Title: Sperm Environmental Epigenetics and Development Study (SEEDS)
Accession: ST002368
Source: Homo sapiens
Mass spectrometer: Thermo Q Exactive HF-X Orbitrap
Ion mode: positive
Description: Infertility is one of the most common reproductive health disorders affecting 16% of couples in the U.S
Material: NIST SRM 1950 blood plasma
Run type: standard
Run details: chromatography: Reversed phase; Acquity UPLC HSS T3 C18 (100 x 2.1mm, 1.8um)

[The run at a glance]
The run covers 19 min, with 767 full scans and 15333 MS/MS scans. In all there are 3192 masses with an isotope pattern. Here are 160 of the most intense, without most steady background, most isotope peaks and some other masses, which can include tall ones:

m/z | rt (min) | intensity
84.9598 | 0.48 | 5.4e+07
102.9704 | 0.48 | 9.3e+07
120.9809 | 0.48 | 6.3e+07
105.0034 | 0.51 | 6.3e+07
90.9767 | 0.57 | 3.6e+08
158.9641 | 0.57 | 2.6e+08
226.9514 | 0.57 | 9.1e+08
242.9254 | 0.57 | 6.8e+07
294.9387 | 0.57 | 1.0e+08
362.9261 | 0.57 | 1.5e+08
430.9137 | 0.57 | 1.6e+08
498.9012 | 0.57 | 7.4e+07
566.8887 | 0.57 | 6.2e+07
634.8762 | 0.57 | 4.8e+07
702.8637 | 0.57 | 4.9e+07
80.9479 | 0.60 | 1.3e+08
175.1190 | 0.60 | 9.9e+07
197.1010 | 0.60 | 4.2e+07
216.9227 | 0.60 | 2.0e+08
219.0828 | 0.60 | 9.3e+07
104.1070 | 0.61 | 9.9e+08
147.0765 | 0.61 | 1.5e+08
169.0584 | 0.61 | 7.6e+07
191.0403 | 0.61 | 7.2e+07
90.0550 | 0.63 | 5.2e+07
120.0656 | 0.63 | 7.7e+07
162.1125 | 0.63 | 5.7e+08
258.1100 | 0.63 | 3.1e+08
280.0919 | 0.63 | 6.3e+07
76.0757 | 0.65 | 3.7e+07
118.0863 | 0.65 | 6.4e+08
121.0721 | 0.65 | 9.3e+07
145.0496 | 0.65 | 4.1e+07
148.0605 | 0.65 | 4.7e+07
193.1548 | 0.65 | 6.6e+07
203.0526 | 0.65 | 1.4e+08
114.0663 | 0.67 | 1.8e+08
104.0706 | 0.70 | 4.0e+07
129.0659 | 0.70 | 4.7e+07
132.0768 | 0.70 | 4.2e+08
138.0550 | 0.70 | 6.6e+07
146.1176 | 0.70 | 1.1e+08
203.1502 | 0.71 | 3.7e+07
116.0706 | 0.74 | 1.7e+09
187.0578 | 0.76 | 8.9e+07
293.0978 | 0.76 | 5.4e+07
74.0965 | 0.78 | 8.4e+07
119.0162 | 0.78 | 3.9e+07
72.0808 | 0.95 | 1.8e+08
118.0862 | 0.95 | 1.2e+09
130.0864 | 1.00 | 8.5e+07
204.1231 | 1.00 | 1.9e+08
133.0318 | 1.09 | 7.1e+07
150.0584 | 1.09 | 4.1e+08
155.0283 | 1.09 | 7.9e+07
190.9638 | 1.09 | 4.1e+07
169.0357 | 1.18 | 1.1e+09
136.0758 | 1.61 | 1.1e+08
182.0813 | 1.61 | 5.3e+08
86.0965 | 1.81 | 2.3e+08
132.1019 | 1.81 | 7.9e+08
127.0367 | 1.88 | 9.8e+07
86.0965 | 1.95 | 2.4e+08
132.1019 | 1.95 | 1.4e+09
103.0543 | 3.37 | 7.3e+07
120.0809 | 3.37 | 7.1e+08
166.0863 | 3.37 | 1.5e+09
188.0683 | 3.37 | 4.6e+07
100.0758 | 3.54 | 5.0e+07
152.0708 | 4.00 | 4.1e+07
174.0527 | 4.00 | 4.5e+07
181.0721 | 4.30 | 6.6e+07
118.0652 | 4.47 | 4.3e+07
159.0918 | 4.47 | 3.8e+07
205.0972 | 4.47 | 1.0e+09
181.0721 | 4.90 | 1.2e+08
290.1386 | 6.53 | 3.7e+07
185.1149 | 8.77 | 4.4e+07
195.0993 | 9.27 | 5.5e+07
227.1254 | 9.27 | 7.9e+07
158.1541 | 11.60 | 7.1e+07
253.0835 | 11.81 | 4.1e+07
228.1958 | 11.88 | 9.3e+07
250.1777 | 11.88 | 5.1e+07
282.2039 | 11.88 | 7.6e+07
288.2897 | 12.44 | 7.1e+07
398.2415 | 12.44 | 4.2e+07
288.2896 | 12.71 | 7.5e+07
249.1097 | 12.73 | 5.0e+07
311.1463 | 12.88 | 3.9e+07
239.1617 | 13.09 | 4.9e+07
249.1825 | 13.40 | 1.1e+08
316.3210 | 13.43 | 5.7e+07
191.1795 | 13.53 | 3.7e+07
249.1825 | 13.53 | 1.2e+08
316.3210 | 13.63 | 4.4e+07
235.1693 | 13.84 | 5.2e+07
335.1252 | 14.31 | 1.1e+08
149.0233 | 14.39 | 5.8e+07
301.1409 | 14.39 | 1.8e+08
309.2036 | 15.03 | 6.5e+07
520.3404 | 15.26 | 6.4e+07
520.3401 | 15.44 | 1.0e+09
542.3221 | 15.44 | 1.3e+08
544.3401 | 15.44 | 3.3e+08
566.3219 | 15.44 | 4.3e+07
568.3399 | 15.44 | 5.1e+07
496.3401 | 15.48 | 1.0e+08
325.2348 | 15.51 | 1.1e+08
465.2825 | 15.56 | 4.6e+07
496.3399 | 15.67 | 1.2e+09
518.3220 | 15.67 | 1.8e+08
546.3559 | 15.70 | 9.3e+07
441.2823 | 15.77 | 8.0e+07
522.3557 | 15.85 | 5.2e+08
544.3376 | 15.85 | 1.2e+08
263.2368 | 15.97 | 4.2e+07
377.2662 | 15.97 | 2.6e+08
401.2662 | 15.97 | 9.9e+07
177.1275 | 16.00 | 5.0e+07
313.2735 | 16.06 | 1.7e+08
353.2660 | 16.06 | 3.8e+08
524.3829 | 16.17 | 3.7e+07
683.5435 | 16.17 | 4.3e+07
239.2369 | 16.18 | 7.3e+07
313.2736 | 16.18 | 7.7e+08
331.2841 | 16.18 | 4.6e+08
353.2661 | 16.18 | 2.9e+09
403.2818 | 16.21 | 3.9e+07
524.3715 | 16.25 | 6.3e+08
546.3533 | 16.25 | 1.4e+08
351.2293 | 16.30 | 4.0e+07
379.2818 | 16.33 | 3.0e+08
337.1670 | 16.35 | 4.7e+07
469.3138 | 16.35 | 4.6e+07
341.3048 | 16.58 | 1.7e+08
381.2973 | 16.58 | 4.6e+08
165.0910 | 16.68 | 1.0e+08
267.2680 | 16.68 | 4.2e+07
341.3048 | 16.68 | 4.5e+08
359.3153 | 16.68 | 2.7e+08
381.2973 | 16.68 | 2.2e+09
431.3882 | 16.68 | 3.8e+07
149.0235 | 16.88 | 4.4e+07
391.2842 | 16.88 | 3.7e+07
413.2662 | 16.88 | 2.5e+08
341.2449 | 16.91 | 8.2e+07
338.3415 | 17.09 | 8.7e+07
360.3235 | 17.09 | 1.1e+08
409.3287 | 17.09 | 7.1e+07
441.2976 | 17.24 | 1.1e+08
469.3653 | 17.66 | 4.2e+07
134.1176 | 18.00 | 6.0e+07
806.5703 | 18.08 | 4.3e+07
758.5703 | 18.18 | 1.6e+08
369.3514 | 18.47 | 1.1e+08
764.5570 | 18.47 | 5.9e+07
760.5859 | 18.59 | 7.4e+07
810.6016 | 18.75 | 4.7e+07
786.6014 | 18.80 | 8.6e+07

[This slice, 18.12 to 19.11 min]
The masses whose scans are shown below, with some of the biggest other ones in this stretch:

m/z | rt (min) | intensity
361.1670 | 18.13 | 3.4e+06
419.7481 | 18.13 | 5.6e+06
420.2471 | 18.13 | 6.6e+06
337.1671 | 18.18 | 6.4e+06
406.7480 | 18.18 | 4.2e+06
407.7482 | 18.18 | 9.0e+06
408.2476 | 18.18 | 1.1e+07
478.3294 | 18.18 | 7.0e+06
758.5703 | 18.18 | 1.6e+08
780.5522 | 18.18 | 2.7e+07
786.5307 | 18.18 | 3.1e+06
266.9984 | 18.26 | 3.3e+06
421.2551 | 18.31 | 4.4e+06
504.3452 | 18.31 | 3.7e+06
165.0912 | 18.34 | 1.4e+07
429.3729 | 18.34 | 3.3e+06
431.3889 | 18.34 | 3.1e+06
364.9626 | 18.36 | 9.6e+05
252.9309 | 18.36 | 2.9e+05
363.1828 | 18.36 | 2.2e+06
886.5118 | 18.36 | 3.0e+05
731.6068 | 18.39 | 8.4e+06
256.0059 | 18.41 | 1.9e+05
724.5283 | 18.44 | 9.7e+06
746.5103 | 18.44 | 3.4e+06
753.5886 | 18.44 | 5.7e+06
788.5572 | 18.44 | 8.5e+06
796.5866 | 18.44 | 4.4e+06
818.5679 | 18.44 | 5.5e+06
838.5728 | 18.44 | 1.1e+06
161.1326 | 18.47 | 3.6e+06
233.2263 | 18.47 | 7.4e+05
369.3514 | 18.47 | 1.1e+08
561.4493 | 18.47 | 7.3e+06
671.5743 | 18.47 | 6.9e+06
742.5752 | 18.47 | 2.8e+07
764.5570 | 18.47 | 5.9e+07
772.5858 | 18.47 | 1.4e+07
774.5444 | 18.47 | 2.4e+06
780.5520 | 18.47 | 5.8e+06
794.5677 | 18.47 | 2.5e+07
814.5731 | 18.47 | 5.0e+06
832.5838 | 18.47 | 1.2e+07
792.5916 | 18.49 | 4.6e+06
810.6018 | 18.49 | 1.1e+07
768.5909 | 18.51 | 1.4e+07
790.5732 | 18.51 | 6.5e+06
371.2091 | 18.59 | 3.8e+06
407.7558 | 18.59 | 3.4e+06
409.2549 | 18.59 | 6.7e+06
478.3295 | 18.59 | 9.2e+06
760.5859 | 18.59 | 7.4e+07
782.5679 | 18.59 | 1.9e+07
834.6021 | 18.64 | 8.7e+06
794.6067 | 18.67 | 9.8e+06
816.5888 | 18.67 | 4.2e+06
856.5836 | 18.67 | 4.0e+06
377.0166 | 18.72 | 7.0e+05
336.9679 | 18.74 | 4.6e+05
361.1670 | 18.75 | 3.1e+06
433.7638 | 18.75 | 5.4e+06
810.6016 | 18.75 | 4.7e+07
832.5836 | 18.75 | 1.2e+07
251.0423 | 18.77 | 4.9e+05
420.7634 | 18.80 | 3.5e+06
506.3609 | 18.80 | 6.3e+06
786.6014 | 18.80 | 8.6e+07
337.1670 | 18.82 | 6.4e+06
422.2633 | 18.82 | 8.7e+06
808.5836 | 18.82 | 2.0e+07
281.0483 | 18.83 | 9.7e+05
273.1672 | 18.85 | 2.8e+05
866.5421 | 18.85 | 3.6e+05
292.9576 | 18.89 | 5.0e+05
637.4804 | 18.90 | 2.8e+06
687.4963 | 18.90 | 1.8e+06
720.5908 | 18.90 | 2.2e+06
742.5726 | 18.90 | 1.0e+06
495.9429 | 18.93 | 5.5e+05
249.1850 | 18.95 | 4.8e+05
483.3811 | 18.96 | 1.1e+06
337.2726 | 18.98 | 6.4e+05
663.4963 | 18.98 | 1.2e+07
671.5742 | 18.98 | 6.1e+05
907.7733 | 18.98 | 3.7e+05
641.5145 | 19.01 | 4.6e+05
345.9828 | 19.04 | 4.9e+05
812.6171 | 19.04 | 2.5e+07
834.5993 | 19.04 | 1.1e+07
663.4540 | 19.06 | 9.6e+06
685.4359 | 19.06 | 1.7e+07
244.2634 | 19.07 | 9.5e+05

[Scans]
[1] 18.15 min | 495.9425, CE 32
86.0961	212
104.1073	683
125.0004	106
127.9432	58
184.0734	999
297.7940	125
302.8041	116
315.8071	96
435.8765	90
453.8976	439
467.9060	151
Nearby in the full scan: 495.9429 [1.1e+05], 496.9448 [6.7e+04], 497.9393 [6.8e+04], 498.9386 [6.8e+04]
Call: Likely inorganic or metal-containing ion.

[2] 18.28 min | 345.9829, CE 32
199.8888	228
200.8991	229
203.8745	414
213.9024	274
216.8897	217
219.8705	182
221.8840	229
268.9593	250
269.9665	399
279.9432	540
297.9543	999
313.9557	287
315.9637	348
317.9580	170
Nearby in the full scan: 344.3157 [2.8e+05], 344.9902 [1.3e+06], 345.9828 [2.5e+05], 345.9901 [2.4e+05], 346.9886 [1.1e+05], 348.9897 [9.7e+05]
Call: Likely inorganic or metal-containing ion.

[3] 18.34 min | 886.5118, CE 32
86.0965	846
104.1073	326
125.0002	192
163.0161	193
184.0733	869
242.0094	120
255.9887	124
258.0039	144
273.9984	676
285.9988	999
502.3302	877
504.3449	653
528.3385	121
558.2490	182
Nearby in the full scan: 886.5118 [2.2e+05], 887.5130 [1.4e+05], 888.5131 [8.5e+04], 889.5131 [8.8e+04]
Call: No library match. No formula scored well. Fragments with one fitting formula: 104.1073 C5H14NO+, 86.0965 C5H12N+.

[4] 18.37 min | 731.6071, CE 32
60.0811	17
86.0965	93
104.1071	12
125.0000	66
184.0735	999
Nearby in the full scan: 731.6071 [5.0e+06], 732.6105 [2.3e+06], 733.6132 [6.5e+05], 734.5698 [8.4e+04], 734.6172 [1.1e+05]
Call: Fragments are those of a sphingomyelin. Mass fits SM 36:1;O2, C41H83N2O6P, as [M+H]+. Only the total of carbons and double bonds is known.
Fragment ions:
m/z 86.0965 C5H12N+
m/z 125.0000 C2H6O4P+
m/z 184.0735 C5H15NO4P+

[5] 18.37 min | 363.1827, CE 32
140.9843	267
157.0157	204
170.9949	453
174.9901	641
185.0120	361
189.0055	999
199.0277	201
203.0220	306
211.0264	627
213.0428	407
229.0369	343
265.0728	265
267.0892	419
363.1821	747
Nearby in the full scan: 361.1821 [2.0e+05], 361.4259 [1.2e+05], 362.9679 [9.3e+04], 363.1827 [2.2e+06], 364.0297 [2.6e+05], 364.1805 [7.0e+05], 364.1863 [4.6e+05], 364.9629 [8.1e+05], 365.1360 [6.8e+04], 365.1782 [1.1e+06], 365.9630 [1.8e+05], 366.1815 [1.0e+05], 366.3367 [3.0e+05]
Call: Likely metal adduct ion.

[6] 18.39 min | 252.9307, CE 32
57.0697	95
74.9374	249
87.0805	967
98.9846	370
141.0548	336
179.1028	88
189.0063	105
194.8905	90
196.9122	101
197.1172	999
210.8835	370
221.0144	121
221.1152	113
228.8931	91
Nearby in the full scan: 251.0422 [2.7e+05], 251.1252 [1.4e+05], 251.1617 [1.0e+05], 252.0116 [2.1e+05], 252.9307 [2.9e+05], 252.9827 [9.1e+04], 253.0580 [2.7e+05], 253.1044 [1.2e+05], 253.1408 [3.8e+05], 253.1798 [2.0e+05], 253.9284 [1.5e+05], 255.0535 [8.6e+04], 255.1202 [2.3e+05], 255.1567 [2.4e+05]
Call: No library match. No formula scored well. Losses from the precursor: C3H6 to 210.8835. The spectrum may be mixed.

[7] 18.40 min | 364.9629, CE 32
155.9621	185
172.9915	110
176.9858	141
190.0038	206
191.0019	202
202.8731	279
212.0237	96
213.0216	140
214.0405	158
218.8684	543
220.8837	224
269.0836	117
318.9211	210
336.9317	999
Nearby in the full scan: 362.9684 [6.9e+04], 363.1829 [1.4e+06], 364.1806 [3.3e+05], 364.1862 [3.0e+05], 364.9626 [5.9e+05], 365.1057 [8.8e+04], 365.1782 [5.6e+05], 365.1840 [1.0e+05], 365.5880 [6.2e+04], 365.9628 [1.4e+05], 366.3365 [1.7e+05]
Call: Likely inorganic or metal-containing ion. This scan alone may not settle the call. The spectrum may be mixed.

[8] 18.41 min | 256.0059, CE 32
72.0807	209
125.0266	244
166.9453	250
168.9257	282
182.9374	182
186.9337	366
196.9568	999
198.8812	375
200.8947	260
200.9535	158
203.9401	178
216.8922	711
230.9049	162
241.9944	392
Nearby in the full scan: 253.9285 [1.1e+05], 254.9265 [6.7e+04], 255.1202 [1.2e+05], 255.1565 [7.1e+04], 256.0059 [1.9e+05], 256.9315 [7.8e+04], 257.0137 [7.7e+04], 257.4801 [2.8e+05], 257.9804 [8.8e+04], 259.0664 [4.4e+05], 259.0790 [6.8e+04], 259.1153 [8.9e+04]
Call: Likely inorganic or metal-containing ion.

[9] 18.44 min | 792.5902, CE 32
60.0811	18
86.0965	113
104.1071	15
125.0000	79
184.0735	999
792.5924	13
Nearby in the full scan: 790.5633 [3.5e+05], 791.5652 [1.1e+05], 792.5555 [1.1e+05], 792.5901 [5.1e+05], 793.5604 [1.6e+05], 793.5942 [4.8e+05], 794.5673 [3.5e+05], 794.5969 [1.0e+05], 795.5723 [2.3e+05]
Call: [M+H]+ of PC O-38:6, C46H82NO7P (rule-based lipid annotation). Sum composition; the individual chains are not resolved.
Fragment ions:
m/z 86.0965 C5H12N+
m/z 125.0000 C2H6O4P+
m/z 184.0735 C5H15NO4P+
m/z 792.5924 precursor

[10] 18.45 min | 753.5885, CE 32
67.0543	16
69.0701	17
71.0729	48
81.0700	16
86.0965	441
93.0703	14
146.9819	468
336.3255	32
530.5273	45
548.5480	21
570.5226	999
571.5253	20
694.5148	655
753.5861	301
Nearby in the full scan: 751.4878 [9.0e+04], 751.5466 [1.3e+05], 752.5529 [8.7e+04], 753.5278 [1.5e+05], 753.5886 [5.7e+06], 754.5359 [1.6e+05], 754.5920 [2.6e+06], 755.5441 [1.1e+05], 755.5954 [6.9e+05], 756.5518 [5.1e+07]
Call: [M+Na]+ of SM 36:1;O2, C41H83N2O6P.
Fragment ions:
m/z 86.0965 C5H12N+
m/z 146.9819 C2H5NaO4P+
m/z 530.5273 C34H69NNaO+
m/z 570.5226 C36H69NNaO2+
m/z 694.5148 C38H74NNaO6P+ (C3H9N lost)
m/z 753.5861 precursor

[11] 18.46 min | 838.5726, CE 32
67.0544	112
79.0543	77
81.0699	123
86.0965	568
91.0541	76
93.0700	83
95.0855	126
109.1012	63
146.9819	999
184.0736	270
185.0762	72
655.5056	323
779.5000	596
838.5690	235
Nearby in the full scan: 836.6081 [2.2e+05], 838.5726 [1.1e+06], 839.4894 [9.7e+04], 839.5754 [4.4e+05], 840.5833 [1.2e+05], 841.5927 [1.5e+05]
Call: Tentative composition C48H82NNaO7P+. Another ion of the same compound would help confirm this.
Fragment ions:
m/z 67.0544 C5H7+
m/z 79.0543 C6H7+
m/z 81.0699 C6H9+
m/z 86.0965 C5H12N+
m/z 91.0541 C7H7+
m/z 93.0700 C7H9+
m/z 95.0855 C7H11+
m/z 109.1012 C8H13+
m/z 146.9819 C2H5NaO4P+
m/z 779.5000 C45H73NaO7P+ (C3H9N lost)
m/z 838.5690 precursor

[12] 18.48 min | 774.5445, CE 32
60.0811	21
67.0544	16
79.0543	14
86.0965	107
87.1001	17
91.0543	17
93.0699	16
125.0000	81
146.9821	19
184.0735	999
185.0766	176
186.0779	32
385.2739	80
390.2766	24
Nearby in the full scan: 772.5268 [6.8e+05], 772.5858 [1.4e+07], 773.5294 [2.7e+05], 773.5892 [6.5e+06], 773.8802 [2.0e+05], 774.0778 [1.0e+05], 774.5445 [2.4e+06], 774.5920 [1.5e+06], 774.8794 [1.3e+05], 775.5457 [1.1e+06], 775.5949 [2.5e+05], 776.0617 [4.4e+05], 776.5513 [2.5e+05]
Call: The ion is C45H77NO7P+. Likely class: Glycerophospholipids. This scan alone may not settle the call.
Fragment ions:
m/z 86.0965 C5H12N+
m/z 125.0000 C2H6O4P+
m/z 184.0735 C5H15NO4P+
m/z 385.2739 C25H37O3+

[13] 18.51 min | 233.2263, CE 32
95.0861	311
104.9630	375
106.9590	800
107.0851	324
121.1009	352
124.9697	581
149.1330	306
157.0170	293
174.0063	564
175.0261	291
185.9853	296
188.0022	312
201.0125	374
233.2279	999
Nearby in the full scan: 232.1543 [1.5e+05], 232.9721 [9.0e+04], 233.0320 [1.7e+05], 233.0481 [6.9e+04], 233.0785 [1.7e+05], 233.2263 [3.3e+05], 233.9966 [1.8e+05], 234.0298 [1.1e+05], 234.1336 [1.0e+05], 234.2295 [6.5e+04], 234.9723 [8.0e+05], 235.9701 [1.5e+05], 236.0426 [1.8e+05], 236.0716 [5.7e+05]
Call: Tentative composition C17H29+. This scan alone may not settle the call. Some main peaks are unassigned, so the spectrum may be mixed. The spectrum may be mixed.

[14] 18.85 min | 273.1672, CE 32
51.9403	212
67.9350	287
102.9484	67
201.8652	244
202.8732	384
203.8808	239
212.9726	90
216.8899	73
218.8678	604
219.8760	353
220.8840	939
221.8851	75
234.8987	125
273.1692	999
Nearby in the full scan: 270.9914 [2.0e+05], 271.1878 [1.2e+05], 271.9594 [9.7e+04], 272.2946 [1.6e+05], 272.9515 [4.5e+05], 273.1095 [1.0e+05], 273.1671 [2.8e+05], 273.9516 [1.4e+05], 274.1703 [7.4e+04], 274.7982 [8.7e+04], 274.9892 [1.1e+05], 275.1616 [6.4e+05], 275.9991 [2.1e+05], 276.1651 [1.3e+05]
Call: Likely inorganic or metal-containing ion. The spectrum may be mixed.

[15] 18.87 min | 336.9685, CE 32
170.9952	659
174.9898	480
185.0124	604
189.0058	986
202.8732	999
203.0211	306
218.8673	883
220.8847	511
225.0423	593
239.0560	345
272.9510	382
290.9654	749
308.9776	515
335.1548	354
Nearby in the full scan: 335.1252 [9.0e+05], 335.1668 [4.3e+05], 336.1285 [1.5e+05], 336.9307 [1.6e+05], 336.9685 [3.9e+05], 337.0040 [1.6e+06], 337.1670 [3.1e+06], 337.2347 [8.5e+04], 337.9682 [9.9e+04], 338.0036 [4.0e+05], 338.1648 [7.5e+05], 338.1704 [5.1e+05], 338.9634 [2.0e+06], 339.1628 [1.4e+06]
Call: Likely inorganic or metal-containing ion. This scan alone may not settle the call. The spectrum may be mixed.

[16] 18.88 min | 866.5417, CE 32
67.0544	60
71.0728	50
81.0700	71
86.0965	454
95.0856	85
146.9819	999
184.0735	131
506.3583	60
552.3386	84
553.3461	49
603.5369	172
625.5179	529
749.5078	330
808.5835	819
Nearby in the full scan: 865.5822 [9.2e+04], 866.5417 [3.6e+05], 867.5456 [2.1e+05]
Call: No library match. No formula scored well. Fragments with one fitting formula: 95.0856 C7H11+, 86.0965 C5H12N+, 81.0700 C6H9+, 67.0544 C5H7+.

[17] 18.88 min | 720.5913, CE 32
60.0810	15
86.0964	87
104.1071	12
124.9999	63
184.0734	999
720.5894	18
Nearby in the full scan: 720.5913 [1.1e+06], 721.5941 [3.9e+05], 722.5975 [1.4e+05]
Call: Lipid: PC O-32:0 (C40H82NO7P, [M+H]+).
Fragment ions:
m/z 86.0964 C5H12N+
m/z 124.9999 C2H6O4P+
m/z 184.0734 C5H15NO4P+
m/z 720.5894 precursor

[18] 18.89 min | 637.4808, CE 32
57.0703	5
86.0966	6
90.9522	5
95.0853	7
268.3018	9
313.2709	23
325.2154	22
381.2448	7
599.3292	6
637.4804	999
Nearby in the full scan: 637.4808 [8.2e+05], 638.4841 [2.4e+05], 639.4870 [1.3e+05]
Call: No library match. No formula scored well. Fragments with one fitting formula: 95.0853 C7H11+, 86.0966 C5H12N+, 57.0703 C4H9+.

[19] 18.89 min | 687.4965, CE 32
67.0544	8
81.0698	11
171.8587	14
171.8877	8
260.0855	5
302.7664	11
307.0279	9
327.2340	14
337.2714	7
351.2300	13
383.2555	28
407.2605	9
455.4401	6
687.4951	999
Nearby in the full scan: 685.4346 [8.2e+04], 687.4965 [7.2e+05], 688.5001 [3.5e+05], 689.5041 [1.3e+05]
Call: The ion is C43H68NaO5+. Another ion of the same compound would help confirm this.

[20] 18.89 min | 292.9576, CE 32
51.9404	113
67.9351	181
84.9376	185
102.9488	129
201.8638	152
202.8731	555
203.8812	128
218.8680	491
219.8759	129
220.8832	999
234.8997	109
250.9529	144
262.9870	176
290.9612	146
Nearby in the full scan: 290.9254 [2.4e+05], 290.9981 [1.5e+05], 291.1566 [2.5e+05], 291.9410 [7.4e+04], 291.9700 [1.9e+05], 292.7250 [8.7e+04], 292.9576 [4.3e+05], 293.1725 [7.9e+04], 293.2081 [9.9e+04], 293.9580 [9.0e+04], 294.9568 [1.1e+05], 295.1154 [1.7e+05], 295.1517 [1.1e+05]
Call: Likely inorganic or metal-containing ion.

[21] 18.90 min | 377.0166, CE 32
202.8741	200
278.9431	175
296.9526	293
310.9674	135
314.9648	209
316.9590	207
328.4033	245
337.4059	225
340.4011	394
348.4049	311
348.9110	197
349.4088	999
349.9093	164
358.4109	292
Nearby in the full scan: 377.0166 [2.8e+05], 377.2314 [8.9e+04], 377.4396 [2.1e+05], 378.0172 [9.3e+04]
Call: Likely inorganic or metal-containing ion. This scan alone may not settle the call. The spectrum may be mixed.

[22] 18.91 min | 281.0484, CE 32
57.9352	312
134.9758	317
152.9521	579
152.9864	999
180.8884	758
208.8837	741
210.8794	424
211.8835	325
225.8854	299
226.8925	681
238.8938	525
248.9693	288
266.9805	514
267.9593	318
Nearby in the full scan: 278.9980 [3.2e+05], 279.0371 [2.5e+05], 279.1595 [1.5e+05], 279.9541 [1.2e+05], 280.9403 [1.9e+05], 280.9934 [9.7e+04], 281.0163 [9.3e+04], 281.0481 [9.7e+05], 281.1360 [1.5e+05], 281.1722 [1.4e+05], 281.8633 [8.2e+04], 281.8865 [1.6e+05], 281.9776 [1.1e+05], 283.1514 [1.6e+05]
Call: Likely inorganic or metal-containing ion.

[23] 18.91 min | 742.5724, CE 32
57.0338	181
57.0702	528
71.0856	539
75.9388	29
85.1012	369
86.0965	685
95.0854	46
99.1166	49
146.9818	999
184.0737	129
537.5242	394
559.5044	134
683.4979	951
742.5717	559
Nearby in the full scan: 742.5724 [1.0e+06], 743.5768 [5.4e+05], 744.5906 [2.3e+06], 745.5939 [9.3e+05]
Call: Appears at about the same time as scan 17, and the two masses fit one molecule, C40H82NO7P, as [M+H]+ there and [M+Na]+ here. So this ion is probably C40H82NNaO7P+.
Fragment ions:
m/z 57.0338 C3H5O+
m/z 57.0702 C4H9+
m/z 71.0856 C5H11+
m/z 85.1012 C6H13+
m/z 86.0965 C5H12N+
m/z 95.0854 C7H11+
m/z 99.1166 C7H15+
m/z 146.9818 C2H5NaO4P+
m/z 537.5242 C35H69O3+
m/z 683.4979 C37H73NaO7P+ (C3H9N lost)
m/z 742.5717 precursor

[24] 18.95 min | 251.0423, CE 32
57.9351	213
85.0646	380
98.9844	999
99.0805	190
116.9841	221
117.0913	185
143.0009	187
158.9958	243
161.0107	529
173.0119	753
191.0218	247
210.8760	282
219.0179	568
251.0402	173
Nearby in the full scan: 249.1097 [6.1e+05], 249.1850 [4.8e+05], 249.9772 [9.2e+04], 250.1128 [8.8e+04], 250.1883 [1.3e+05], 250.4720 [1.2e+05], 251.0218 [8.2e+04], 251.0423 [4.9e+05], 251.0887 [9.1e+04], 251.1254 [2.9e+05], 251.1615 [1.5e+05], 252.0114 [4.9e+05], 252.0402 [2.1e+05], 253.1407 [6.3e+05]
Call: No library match. No formula scored well. Fragments with one fitting formula: 99.0805 C6H11O+, 85.0646 C5H9O+. The spectrum may be mixed.

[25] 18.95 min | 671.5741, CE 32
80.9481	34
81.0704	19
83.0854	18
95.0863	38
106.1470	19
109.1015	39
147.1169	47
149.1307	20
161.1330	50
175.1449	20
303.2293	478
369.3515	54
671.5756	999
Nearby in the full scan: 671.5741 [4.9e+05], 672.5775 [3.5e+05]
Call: Tentatively the lipid CE 18:2 (C45H76O2, [M+Na]+).
Fragment ions:
m/z 95.0863 C7H11+
m/z 109.1015 C8H13+
m/z 147.1169 C11H15+
m/z 161.1330 C12H17+
m/z 303.2293 C18H32NaO2+
m/z 369.3515 C27H45+
m/z 671.5756 precursor

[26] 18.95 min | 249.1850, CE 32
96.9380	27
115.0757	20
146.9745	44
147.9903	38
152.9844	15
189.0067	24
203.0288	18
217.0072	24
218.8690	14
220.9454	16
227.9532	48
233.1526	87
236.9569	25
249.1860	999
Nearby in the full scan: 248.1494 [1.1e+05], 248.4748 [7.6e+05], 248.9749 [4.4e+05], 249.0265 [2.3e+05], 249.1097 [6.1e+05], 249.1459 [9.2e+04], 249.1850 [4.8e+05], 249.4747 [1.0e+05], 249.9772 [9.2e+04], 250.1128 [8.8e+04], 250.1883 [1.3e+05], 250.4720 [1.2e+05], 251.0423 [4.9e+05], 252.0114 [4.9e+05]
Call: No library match. No formula scored well. Fragments with one fitting formula: 115.0757 C6H11O2+. The spectrum may be mixed.

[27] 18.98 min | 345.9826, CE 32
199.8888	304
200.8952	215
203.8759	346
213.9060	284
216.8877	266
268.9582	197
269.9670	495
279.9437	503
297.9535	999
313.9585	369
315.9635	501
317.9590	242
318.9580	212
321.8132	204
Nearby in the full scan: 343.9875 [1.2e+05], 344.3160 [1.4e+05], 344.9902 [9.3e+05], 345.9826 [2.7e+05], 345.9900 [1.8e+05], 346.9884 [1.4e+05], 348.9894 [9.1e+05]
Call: Likely inorganic or metal-containing ion.

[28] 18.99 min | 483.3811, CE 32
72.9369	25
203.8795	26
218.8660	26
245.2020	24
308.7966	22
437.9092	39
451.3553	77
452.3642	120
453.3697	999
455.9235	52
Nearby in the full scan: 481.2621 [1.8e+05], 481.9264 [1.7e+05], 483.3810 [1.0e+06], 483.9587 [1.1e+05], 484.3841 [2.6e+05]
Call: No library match. Ranked ion formulas (unconfirmed): C30H52NaO3+, score 0.11. Losses from the precursor: CH2O to 453.3697.

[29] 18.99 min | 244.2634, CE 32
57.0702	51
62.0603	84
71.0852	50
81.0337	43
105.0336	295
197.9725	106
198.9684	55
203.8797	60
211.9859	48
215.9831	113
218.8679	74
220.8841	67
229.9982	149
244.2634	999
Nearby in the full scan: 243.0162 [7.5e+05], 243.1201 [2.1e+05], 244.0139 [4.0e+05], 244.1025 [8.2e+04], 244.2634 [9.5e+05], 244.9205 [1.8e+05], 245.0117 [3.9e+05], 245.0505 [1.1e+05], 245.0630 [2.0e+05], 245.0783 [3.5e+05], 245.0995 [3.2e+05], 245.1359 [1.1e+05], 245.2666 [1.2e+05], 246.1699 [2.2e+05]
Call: Likely formula C15H33NO ([M+H]+, ion C15H34NO+). The spectrum may be mixed.

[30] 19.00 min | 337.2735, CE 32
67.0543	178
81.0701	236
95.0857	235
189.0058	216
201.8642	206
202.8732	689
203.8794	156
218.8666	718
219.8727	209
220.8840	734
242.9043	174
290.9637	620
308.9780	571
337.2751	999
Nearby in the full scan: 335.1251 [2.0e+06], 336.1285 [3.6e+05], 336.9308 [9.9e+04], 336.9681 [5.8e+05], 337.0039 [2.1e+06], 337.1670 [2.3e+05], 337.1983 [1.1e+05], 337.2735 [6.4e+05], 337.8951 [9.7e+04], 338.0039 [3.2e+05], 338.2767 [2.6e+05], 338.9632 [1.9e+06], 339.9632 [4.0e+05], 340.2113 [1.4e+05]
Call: The ion is C21H37O3+. This scan alone may not settle the call. Some main peaks are unassigned, so the spectrum may be mixed. The spectrum may be mixed.

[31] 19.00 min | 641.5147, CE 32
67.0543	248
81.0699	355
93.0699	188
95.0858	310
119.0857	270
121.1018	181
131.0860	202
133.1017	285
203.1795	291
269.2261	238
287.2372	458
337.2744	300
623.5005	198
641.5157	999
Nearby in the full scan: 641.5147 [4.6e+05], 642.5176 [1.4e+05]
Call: Tentative composition C41H69O5+.
Fragment ions:
m/z 67.0543 C5H7+
m/z 81.0699 C6H9+
m/z 93.0699 C7H9+
m/z 95.0858 C7H11+
m/z 119.0857 C9H11+
m/z 121.1018 C9H13+
m/z 131.0860 C10H11+
m/z 133.1017 C10H13+
m/z 203.1795 C15H23+
m/z 269.2261 C20H29+
m/z 287.2372 C20H31O+
m/z 337.2744 C21H37O3+
m/z 641.5157 precursor

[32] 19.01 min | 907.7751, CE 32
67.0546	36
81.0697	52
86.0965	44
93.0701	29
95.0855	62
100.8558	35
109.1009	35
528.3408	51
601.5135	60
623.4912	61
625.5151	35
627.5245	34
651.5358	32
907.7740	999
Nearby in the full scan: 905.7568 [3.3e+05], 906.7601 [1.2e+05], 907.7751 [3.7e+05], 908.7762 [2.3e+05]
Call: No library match. No formula scored well. Fragments with one fitting formula: 109.1009 C8H13+, 95.0855 C7H11+, 93.0701 C7H9+, 86.0965 C5H12N+, 81.0697 C6H9+, 67.0546 C5H7+.

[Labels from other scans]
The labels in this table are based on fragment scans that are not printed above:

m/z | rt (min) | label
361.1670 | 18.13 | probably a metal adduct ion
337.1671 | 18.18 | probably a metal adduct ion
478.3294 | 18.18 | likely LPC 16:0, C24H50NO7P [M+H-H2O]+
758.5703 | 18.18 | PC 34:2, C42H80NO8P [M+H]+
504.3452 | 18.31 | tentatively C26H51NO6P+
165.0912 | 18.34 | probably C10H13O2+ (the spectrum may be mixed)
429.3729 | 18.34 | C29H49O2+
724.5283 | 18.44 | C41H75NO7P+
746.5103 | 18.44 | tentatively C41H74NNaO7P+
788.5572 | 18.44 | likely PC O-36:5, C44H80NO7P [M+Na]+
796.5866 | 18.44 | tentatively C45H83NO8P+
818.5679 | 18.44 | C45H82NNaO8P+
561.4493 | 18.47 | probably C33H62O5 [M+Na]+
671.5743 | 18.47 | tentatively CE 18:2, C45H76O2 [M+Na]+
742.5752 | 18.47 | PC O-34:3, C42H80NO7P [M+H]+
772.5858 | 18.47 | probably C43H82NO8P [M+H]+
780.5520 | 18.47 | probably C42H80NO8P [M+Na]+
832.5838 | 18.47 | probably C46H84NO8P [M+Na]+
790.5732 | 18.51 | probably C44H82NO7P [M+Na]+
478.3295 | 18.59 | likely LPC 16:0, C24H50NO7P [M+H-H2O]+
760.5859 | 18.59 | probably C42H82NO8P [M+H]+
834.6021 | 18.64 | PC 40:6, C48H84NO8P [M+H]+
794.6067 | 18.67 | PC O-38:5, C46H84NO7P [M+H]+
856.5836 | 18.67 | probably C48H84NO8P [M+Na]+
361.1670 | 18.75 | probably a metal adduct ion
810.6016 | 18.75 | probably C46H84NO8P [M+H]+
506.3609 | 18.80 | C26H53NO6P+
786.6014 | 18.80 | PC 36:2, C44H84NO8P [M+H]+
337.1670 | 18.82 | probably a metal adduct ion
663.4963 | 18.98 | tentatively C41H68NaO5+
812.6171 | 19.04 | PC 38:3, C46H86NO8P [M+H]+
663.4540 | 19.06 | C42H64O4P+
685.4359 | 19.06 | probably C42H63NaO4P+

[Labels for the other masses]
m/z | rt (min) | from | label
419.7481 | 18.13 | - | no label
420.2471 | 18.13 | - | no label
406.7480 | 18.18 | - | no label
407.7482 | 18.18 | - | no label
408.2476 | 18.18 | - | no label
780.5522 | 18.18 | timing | probably [M+Na]+ of the molecule that gives 758.5703 (PC 34:2)
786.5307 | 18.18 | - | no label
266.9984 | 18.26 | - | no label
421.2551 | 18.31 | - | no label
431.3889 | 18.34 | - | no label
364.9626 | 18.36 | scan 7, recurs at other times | probably an inorganic or metal-containing ion (perhaps background, or a peak's tail)
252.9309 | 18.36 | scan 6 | no label
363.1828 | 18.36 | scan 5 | probably a metal adduct ion
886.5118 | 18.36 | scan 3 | no label
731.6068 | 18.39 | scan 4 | SM 36:1;O2, C41H83N2O6P [M+H]+
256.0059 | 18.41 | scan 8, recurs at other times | probably an inorganic or metal-containing ion (perhaps background, or a peak's tail)
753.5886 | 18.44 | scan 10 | SM 36:1;O2, C41H83N2O6P [M+Na]+
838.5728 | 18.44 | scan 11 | tentatively C48H82NNaO7P+
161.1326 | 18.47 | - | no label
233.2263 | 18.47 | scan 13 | tentatively C17H29+ (the spectrum may be mixed)
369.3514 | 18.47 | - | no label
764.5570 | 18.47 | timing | probably [M+Na]+ of the molecule that gives 742.5752 (PC O-34:3)
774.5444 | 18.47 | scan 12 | probably C45H77NO7P+
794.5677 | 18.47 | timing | probably [M+Na]+ of the molecule that gives 772.5858 (C43H82NO8P)
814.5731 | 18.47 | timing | probably [M+Na]+ of the molecule that gives 792.5916 (PC O-38:6)
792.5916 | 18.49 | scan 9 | PC O-38:6, C46H82NO7P [M+H]+
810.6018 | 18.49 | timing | probably [M+H]+ of the molecule that gives 832.5838 (C46H84NO8P)
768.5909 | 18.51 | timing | probably [M+H]+ of the molecule that gives 790.5732 (C44H82NO7P)
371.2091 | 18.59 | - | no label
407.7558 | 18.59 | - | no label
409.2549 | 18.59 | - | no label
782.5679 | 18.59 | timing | probably [M+Na]+ of the molecule that gives 760.5859 (C42H82NO8P)
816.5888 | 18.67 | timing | probably [M+Na]+ of the molecule that gives 794.6067 (PC O-38:5)
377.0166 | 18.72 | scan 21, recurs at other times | probably an inorganic or metal-containing ion (perhaps background, or a peak's tail)
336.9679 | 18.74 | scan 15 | probably an inorganic or metal-containing ion
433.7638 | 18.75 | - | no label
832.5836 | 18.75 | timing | probably [M+Na]+ of the molecule that gives 810.6016 (C46H84NO8P)
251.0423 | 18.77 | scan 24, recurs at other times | no label (perhaps background, or a peak's tail)
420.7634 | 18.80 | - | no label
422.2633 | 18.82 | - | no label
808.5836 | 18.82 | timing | probably [M+Na]+ of the molecule that gives 786.6014 (PC 36:2)
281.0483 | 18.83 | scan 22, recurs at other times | probably an inorganic or metal-containing ion (perhaps background, or a peak's tail)
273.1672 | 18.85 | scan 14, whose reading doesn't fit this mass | no label
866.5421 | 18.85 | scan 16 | no label
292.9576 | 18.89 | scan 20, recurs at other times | probably an inorganic or metal-containing ion (perhaps background, or a peak's tail)
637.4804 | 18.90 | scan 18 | no label
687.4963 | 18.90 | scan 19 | probably C43H68NaO5+
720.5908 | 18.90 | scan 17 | PC O-32:0, C40H82NO7P [M+H]+
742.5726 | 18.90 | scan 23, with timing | probably [M+Na]+ of the molecule that gives 720.5908 (PC O-32:0)
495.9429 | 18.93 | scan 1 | probably an inorganic or metal-containing ion
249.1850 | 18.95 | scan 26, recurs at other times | no label (perhaps background, or a peak's tail)
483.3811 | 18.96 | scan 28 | no label
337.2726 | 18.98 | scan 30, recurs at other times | probably C21H37O3+ (the spectrum may be mixed) (perhaps background, or a peak's tail)
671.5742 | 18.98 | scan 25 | tentatively CE 18:2, C45H76O2 [M+Na]+
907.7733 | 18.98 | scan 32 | no label
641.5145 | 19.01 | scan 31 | tentatively C41H69O5+
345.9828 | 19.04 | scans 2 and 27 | probably an inorganic or metal-containing ion
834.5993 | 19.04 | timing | probably [M+Na]+ of the molecule that gives 812.6171 (PC 38:3)
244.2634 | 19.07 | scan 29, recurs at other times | probably C15H33NO [M+H]+ (the spectrum may be mixed) (perhaps background, or a peak's tail)

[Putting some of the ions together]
- At 18.18 min, 2 masses probably come from one molecule, PC 34:2 (C42H80NO8P): 758.5703 [M+H]+ and 780.5522 [M+Na]+.
- At 18.47 min, 2 masses probably come from one molecule, PC O-34:3 (C42H80NO7P): 742.5752 [M+H]+ and 764.5570 [M+Na]+.
- At 18.47 min, 2 masses probably come from one molecule, C43H82NO8P: 772.5858 [M+H]+ and 794.5677 [M+Na]+.
- At 18.47 min, 2 masses probably come from one molecule, C46H84NO8P: 832.5838 [M+Na]+ and 810.6018 [M+H]+.
- At 18.49 min, 2 masses probably come from one molecule, PC O-38:6 (C46H82NO7P): 792.5916 [M+H]+ and 814.5731 [M+Na]+.
- At 18.51 min, 2 masses probably come from one molecule, C44H82NO7P: 790.5732 [M+Na]+ and 768.5909 [M+H]+.
- At 18.59 min, 2 masses probably come from one molecule, C42H82NO8P: 760.5859 [M+H]+ and 782.5679 [M+Na]+.
- At 18.67 min, 2 masses probably come from one molecule, PC O-38:5 (C46H84NO7P): 794.6067 [M+H]+ and 816.5888 [M+Na]+.
- At 18.75 min, 2 masses probably come from one molecule, C46H84NO8P: 810.6016 [M+H]+ and 832.5836 [M+Na]+.
- At 18.80 min, 2 masses probably come from one molecule, PC 36:2 (C44H84NO8P): 786.6014 [M+H]+ and 808.5836 [M+Na]+.
- At 18.90 min, 2 masses probably come from one molecule, PC O-32:0 (C40H82NO7P): 720.5908 [M+H]+ and 742.5726 [M+Na]+.
- At 19.04 min, 2 masses probably come from one molecule, PC 38:3 (C46H86NO8P): 812.6171 [M+H]+ and 834.5993 [M+Na]+.